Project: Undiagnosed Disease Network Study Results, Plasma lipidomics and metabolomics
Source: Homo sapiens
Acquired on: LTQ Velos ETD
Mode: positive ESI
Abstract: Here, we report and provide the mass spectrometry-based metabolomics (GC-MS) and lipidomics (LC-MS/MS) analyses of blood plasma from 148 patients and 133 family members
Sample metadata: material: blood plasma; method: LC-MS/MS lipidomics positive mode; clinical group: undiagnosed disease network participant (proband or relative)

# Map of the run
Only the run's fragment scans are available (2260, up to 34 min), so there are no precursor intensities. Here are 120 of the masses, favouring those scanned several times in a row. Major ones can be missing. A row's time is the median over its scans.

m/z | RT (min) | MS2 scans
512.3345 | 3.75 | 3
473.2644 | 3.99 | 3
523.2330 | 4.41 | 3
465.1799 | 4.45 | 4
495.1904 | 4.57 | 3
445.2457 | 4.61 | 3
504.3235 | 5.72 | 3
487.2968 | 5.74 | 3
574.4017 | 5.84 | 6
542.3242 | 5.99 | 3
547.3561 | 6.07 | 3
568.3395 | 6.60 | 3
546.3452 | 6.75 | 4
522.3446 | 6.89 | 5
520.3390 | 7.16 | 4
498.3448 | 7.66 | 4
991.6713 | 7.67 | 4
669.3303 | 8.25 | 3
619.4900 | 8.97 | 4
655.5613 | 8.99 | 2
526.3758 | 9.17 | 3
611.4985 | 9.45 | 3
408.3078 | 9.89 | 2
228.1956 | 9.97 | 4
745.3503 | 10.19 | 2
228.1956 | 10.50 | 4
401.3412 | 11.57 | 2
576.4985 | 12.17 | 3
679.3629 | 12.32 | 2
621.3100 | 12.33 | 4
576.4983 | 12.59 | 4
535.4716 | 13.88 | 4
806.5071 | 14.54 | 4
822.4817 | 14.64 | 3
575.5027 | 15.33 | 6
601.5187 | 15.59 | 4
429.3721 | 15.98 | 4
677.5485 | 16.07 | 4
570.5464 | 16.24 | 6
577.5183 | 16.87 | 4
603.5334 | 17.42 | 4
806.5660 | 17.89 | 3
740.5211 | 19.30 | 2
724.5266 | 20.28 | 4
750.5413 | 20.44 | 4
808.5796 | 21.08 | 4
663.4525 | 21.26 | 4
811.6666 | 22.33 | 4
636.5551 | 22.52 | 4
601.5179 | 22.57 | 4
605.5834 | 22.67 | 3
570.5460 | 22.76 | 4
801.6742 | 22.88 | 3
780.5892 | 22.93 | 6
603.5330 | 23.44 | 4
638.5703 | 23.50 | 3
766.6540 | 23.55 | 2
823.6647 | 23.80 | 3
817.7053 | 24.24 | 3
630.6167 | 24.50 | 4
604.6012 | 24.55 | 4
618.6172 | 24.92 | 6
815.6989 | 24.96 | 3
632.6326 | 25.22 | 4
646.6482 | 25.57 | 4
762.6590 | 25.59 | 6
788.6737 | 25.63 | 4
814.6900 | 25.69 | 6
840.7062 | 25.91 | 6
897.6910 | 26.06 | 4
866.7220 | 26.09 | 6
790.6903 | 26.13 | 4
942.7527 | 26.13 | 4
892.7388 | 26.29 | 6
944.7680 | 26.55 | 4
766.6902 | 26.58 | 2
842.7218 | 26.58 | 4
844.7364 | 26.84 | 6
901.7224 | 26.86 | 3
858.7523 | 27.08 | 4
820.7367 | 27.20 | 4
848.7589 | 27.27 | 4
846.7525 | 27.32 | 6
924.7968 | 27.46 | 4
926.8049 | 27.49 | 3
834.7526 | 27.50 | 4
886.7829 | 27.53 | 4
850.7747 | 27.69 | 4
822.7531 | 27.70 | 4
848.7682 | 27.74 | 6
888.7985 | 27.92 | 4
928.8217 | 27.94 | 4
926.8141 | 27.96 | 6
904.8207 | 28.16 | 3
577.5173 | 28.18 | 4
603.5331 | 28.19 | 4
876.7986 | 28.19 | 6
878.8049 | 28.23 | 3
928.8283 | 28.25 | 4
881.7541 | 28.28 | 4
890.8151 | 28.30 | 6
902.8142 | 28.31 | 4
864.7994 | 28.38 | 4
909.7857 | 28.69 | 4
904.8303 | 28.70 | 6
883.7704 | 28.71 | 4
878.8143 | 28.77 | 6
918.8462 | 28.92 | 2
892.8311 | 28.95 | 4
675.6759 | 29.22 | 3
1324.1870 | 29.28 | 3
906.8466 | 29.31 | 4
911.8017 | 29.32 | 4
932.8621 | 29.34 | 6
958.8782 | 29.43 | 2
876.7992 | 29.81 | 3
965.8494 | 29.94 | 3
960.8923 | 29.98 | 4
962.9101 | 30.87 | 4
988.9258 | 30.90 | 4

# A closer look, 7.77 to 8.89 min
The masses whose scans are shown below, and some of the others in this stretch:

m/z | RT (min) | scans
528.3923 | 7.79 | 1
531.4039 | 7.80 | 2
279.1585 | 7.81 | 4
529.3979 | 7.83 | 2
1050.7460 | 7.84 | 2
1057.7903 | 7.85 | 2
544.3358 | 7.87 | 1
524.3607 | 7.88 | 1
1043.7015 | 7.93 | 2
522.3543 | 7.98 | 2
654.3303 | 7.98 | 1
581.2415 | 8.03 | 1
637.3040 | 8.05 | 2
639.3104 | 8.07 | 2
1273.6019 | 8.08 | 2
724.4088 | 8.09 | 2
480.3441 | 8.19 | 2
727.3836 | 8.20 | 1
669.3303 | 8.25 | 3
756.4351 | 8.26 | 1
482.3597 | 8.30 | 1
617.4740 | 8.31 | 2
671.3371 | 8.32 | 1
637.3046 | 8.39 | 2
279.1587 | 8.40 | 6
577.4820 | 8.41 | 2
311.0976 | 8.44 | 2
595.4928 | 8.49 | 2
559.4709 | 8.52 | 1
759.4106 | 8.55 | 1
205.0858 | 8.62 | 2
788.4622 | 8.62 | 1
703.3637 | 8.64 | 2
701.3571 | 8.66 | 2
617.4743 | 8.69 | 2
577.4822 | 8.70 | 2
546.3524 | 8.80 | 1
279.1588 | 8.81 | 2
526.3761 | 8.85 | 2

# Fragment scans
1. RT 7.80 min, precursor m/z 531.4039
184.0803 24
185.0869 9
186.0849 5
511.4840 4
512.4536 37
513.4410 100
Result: Ion formula probably C33H55O5+. This scan alone may not settle the call. Much of the strong signal is not assigned to this ion.

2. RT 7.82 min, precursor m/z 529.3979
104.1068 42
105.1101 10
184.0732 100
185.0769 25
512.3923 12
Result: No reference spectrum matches. Ranked ion formulas (unconfirmed): C25H58N2O7P+ 0.12. By mass alone: 104.1068 C5H14NO+. Often a marker: 104.1068 (choline); isomers are possible.

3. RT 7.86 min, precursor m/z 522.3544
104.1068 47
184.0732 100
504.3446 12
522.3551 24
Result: lysophosphatidylcholine; LPC 18:1; C26H52NO7P; [M+H]+.
Peak assignments: 522.3551 precursor; 504.3446 C26H51NO6P+ loss of H2O; 184.0732 C5H15NO4P+; 104.1068 C5H14NO+

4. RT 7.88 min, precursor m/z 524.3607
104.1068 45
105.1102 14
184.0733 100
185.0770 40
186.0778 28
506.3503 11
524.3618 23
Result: Ion formula C26H53NO7P+; adduct and structure open. The selected precursor is its M+2 isotope peak. (p = 0.96)

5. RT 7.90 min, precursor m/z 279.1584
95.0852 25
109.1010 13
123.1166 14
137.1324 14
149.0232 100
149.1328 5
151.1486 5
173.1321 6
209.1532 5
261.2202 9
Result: C16H23O4+; most likely C16H22O4 as [M+H]+. No structure assigned. (p = 0.99). Likely class: Benzene and substituted derivatives.
Peak assignments: 209.1532 C13H21O2+ loss of C3H2O2; 173.1321 C13H17+; 151.1486 C11H19+; 149.1328 C11H17+; 149.0232 C8H5O3+; 137.1324 C10H17+; 123.1166 C9H15+; 109.1010 C8H13+; 95.0852 C7H11+

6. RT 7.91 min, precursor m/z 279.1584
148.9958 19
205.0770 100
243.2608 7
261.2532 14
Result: Ion formula C16H23O4+; adduct and structure open. This scan alone may not settle the call. Much of the strong signal is not assigned to this ion.

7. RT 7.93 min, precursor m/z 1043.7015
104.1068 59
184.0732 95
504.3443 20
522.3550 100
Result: Appears at about the same time as scan 3, and together they fit one molecule, C26H52NO7P, as [M+H]+ there and [2M+H]+ here. That would make the ion C52H105N2O14P2+.
Peak assignments: 504.3443 C26H51NO6P+; 184.0732 C5H15NO4P+; 104.1068 C5H14NO+

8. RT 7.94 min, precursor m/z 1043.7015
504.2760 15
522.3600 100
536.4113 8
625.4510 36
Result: Appears at about the same time as scan 3, and together they fit one molecule, C26H52NO7P, as [M+H]+ there and [2M+H]+ here. That would make the ion C52H105N2O14P2+.

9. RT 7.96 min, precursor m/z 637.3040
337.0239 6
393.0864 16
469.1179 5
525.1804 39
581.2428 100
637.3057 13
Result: Ion formula probably C33H51O8P2+. This ion alone may not settle the call. (p = 0.70).
Peak assignments: 637.3057 precursor; 581.2428 C29H43O8P2+ loss of C4H8; 525.1804 C25H35O8P2+; 469.1179 C21H27O8P2+; 393.0864 C15H23O8P2+; 337.0239 C11H15O8P2+

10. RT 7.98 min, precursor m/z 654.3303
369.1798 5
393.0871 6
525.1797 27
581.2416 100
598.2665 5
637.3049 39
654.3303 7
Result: Ion formula probably C33H54NO8P2+. (p = 0.58).
Peak assignments: 654.3303 precursor; 637.3049 C33H51O8P2+ loss of NH3; 598.2665 C29H46NO8P2+ loss of C4H8; 581.2416 C29H43O8P2+ loss of C4H11N; 525.1797 C25H35O8P2+; 393.0871 C15H23O8P2+
Chance of each structure for C33H50O8P2 [M+NH4]+: CC(C)(C)c1ccc(OP2(=O)OCC3(CO2)COP(=O)(Oc2ccc(C(C)(C)C)cc2C(C)(C)C)OC3)c(C(C)(C)C)c1 0.33; other 0.67

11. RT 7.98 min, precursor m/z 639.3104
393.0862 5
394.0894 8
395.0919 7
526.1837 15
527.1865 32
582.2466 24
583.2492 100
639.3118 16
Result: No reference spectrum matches. Ranked ion formulas (unconfirmed): C31H47N2O12+ 0.10. Neutral losses: C4H8 to 583.2492.

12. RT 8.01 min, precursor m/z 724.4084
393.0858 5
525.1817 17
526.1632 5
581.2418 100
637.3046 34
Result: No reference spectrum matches. Ranked ion formulas (unconfirmed): C34H62NO15+ 0.48.

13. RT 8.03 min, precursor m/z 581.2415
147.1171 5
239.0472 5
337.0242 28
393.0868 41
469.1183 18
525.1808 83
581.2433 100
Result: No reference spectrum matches. No confident formula. Neutral losses: C4H8 to 525.1808. By mass alone: 147.1171 C11H15+.

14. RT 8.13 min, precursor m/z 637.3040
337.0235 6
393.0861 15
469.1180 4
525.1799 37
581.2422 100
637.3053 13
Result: Ion formula probably C33H51O8P2+. This ion alone may not settle the call. (p = 0.70).
Peak assignments: 637.3053 precursor; 581.2422 C29H43O8P2+ loss of C4H8; 525.1799 C25H35O8P2+; 469.1180 C21H27O8P2+; 393.0861 C15H23O8P2+; 337.0235 C11H15O8P2+

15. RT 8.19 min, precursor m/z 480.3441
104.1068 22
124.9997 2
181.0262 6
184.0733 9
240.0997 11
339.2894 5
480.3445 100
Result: C24H51NO6P+; most likely C24H50NO6P as [M+H]+. No structure assigned. (p = 0.96). Likely class: Glycerophospholipids.
Peak assignments: 480.3445 precursor; 339.2894 C21H39O3+; 240.0997 C8H19NO5P+; 184.0733 C5H15NO4P+; 181.0262 C5H10O5P+; 124.9997 C2H6O4P+; 104.1068 C5H14NO+

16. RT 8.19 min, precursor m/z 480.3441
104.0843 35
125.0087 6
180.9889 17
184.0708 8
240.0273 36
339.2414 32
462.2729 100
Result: Ion formula probably C24H51NO6P+. This scan alone may not settle the call.

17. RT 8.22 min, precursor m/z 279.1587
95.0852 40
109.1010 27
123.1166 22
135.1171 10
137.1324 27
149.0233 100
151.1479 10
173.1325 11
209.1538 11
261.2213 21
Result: C16H23O4+; most likely C16H22O4 as [M+H]+. No structure assigned. (p = 0.98).
Peak assignments: 209.1538 C13H21O2+ loss of C3H2O2; 173.1325 C13H17+; 151.1479 C11H19+; 149.0233 C8H5O3+; 137.1324 C10H17+; 135.1171 C10H15+; 123.1166 C9H15+; 109.1010 C8H13+; 95.0852 C7H11+

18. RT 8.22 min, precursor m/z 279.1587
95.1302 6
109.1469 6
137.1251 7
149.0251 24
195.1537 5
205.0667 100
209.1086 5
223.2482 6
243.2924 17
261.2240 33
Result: Ion formula C16H23O4+; adduct and structure open. This scan alone may not settle the call. Much of the strong signal is not assigned to this ion.

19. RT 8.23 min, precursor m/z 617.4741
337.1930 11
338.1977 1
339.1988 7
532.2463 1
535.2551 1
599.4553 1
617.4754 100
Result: Ion formula probably C36H66NaO6+. This scan alone may not settle the call.

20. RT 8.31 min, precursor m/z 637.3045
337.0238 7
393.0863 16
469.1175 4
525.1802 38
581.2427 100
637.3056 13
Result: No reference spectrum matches. Ranked ion formulas (unconfirmed): C29H49O15+ 0.82. Top candidate: [M+H]+ of C29H48O15. Under C29H49O15+: fragments: 581.2427 C25H41O15+, 525.1802 C21H33O15+, 469.1175 C17H25O15+, 393.0863 C11H21O15+. Neutral losses: C4H8 to 581.2427.

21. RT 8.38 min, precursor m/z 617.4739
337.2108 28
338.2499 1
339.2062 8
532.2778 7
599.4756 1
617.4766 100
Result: Ion formula probably C36H66NaO6+. This scan alone may not settle the call.

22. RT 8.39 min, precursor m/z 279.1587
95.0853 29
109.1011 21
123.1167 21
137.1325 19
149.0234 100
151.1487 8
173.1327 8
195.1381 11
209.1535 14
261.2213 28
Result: C16H23O4+; most likely C16H22O4 as [M+H]+. No structure assigned. (p = 0.97).
Peak assignments: 209.1535 C13H21O2+ loss of C3H2O2; 195.1381 C12H19O2+ loss of C4H4O2; 173.1327 C13H17+; 151.1487 C11H19+; 149.0234 C8H5O3+; 137.1325 C10H17+; 123.1167 C9H15+; 109.1011 C8H13+; 95.0853 C7H11+

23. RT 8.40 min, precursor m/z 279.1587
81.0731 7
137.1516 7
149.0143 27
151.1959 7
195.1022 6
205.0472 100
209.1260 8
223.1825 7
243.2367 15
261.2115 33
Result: Ion formula C16H23O4+; adduct and structure open. This scan alone may not settle the call. Much of the strong signal is not assigned to this ion.

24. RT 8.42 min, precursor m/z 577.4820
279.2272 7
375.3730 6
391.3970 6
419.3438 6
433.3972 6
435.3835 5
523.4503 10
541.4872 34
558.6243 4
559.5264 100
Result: Ion formula C36H65O5+; adduct and structure open. This scan alone may not settle the call. Much of the strong signal is not assigned to this ion.

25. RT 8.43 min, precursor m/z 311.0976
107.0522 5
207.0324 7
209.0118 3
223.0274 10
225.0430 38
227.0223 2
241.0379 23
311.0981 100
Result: Reads as siloxane background ion. (p = 0.95)

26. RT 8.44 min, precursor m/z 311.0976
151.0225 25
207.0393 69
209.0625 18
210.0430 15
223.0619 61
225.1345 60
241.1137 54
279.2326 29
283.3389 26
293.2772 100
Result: Reads as siloxane background ion. This scan alone may not settle the call. (p = 0.93)

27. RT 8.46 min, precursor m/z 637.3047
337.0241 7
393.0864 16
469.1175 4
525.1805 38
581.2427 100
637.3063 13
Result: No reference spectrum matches. Ranked ion formulas (unconfirmed): C29H49O15+ 0.88. Top candidate: [M+H]+ of C29H48O15. Under C29H49O15+: assigned ions: 581.2427 C25H41O15+, 525.1805 C21H33O15+, 469.1175 C17H25O15+, 393.0864 C11H21O15+. Neutral losses: C4H8 to 581.2427.

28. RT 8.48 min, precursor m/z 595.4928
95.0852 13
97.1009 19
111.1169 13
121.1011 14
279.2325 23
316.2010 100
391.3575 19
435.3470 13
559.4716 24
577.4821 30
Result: Ion formula probably C36H67O6+. This ion alone may not settle the call. (p = 0.84).
Peak assignments: 577.4821 C36H65O5+ loss of H2O; 559.4716 C36H63O4+ loss of 2 H2O; 435.3470 C27H47O4+; 391.3575 C26H47O2+; 279.2325 C18H31O2+; 121.1011 C9H13+; 111.1169 C8H15+; 97.1009 C7H13+; 95.0852 C7H11+

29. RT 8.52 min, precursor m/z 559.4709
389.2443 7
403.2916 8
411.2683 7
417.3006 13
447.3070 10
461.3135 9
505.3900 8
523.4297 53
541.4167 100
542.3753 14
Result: Ion formula probably C36H63O4+. This scan alone may not settle the call. Much of the strong signal is not assigned to this ion.

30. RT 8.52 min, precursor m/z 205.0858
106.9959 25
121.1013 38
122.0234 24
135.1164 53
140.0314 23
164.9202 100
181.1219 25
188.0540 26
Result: Ion formula probably C12H13O3+. This scan alone may not settle the call.

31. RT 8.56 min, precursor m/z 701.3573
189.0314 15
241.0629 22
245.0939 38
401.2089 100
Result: Ion formula probably C35H59O10P2+. (p = 0.75).
Peak assignments: 401.2089 C20H34O6P+; 245.0939 C11H18O4P+; 241.0629 C11H14O4P+; 189.0314 C7H10O4P+

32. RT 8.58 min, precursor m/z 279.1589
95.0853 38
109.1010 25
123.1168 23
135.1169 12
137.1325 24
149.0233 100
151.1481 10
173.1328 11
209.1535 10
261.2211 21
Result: C16H23O4+; most likely C16H22O4 as [M+H]+. No structure assigned. (p = 0.98).
Peak assignments: 209.1535 C13H21O2+ loss of C3H2O2; 173.1328 C13H17+; 151.1481 C11H19+; 149.0233 C8H5O3+; 137.1325 C10H17+; 135.1169 C10H15+; 123.1168 C9H15+; 109.1010 C8H13+; 95.0853 C7H11+

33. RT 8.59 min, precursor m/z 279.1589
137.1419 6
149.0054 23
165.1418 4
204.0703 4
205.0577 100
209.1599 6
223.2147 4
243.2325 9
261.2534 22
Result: Ion formula C16H23O4+; adduct and structure open. This scan alone may not settle the call. Much of the strong signal is not assigned to this ion.

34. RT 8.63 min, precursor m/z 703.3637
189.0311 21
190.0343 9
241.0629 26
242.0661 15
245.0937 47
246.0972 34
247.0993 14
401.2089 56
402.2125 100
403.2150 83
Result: Ion formula probably C35H59O10P2+. The selected precursor is its M+2 isotope peak. (p = 0.69)

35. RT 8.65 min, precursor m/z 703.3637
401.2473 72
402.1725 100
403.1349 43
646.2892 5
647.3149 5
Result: Ion formula probably C35H59O10P2+. The selected precursor is its M+2 isotope peak.

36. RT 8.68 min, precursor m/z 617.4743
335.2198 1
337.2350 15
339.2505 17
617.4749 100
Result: Ion formula probably C36H66NaO6+. (p = 0.68).
Peak assignments: 617.4749 precursor; 339.2505 C18H36NaO4+; 337.2350 C18H34NaO4+; 335.2198 C18H32NaO4+

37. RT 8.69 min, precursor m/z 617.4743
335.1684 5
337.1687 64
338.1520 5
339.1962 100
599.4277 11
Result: Ion formula probably C36H66NaO6+. This scan alone may not settle the call.

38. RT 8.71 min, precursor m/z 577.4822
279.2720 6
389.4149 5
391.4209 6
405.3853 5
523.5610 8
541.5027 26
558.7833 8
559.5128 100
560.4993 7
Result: Ion formula C36H65O5+; adduct and structure open. This scan alone may not settle the call. Much of the strong signal is not assigned to this ion.

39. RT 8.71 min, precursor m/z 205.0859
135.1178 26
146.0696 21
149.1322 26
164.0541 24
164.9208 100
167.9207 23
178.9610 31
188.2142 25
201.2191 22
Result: Ion formula probably C12H13O3+. This scan alone may not settle the call.

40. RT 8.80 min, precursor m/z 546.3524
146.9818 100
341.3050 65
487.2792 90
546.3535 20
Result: Probably LPC 18:0, C26H54NO7P, as [M+Na]+. (p = 0.74).
Peak assignments: 546.3535 precursor; 487.2792 C23H45NaO7P+ loss of C3H9N; 341.3050 C21H41O3+; 146.9818 C2H5NaO4P+

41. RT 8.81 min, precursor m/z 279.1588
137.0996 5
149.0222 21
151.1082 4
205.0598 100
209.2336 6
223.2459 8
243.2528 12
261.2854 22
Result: Ion formula C16H23O4+; adduct and structure open. This scan alone may not settle the call. Much of the strong signal is not assigned to this ion.

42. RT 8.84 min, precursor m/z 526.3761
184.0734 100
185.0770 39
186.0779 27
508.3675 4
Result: Ion formula C26H55NO7P+; adduct and structure open. The selected precursor is its M+2 isotope peak. (p = 0.97)

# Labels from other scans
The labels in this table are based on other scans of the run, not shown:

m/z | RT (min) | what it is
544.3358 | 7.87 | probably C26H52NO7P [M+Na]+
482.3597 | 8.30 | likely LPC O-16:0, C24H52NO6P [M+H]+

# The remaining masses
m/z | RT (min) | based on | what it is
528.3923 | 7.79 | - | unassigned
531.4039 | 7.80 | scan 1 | tentatively C33H55O5+ (the spectrum may be mixed)
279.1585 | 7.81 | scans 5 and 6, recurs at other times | probably C16H22O4 [M+H]+ (perhaps background, or a peak's tail)
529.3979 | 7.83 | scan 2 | unassigned
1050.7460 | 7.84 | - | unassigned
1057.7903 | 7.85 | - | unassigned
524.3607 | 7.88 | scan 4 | perhaps an isotope peak of C26H53NO7P+
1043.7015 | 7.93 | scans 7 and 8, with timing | probably [2M+H]+ of the molecule that gives 522.3543 (LPC 18:1)
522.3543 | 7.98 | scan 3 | LPC 18:1, C26H52NO7P [M+H]+
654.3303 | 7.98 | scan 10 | tentatively C33H54NO8P2+
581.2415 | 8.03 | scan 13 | unassigned
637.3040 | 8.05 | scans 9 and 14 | tentatively C33H51O8P2+
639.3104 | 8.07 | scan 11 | unassigned
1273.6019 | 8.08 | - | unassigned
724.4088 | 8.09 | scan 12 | unassigned
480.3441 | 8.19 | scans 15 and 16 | probably C24H50NO6P [M+H]+
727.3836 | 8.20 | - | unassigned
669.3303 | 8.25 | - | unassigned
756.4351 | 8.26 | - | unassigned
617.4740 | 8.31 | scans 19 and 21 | tentatively C36H66NaO6+
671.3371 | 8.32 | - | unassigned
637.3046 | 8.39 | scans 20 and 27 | unassigned
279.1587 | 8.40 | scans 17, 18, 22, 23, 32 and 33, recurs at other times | probably C16H22O4 [M+H]+ (perhaps background, or a peak's tail)
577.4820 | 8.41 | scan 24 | probably C36H65O5+ (the spectrum may be mixed)
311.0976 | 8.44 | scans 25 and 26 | probably a siloxane background ion
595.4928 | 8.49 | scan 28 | tentatively C36H67O6+
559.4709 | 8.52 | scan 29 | tentatively C36H63O4+ (the spectrum may be mixed)
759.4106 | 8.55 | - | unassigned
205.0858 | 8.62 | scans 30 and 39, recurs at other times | tentatively C12H13O3+ (perhaps background, or a peak's tail)
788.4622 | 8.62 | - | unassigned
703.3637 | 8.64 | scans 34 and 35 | perhaps an isotope peak of C35H59O10P2+
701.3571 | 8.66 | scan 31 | tentatively C35H59O10P2+
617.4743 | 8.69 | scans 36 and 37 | tentatively C36H66NaO6+
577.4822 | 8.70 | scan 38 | probably C36H65O5+ (the spectrum may be mixed)
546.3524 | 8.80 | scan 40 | likely LPC 18:0, C26H54NO7P [M+Na]+
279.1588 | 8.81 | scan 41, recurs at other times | probably C16H23O4+ (the spectrum may be mixed) (perhaps background, or a peak's tail)
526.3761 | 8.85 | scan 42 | perhaps an isotope peak of C26H55NO7P+

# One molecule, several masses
- At 7.98 min, 2 masses probably come from one molecule, LPC 18:1 (C26H52NO7P): 522.3543 [M+H]+ and 1043.7015 [2M+H]+.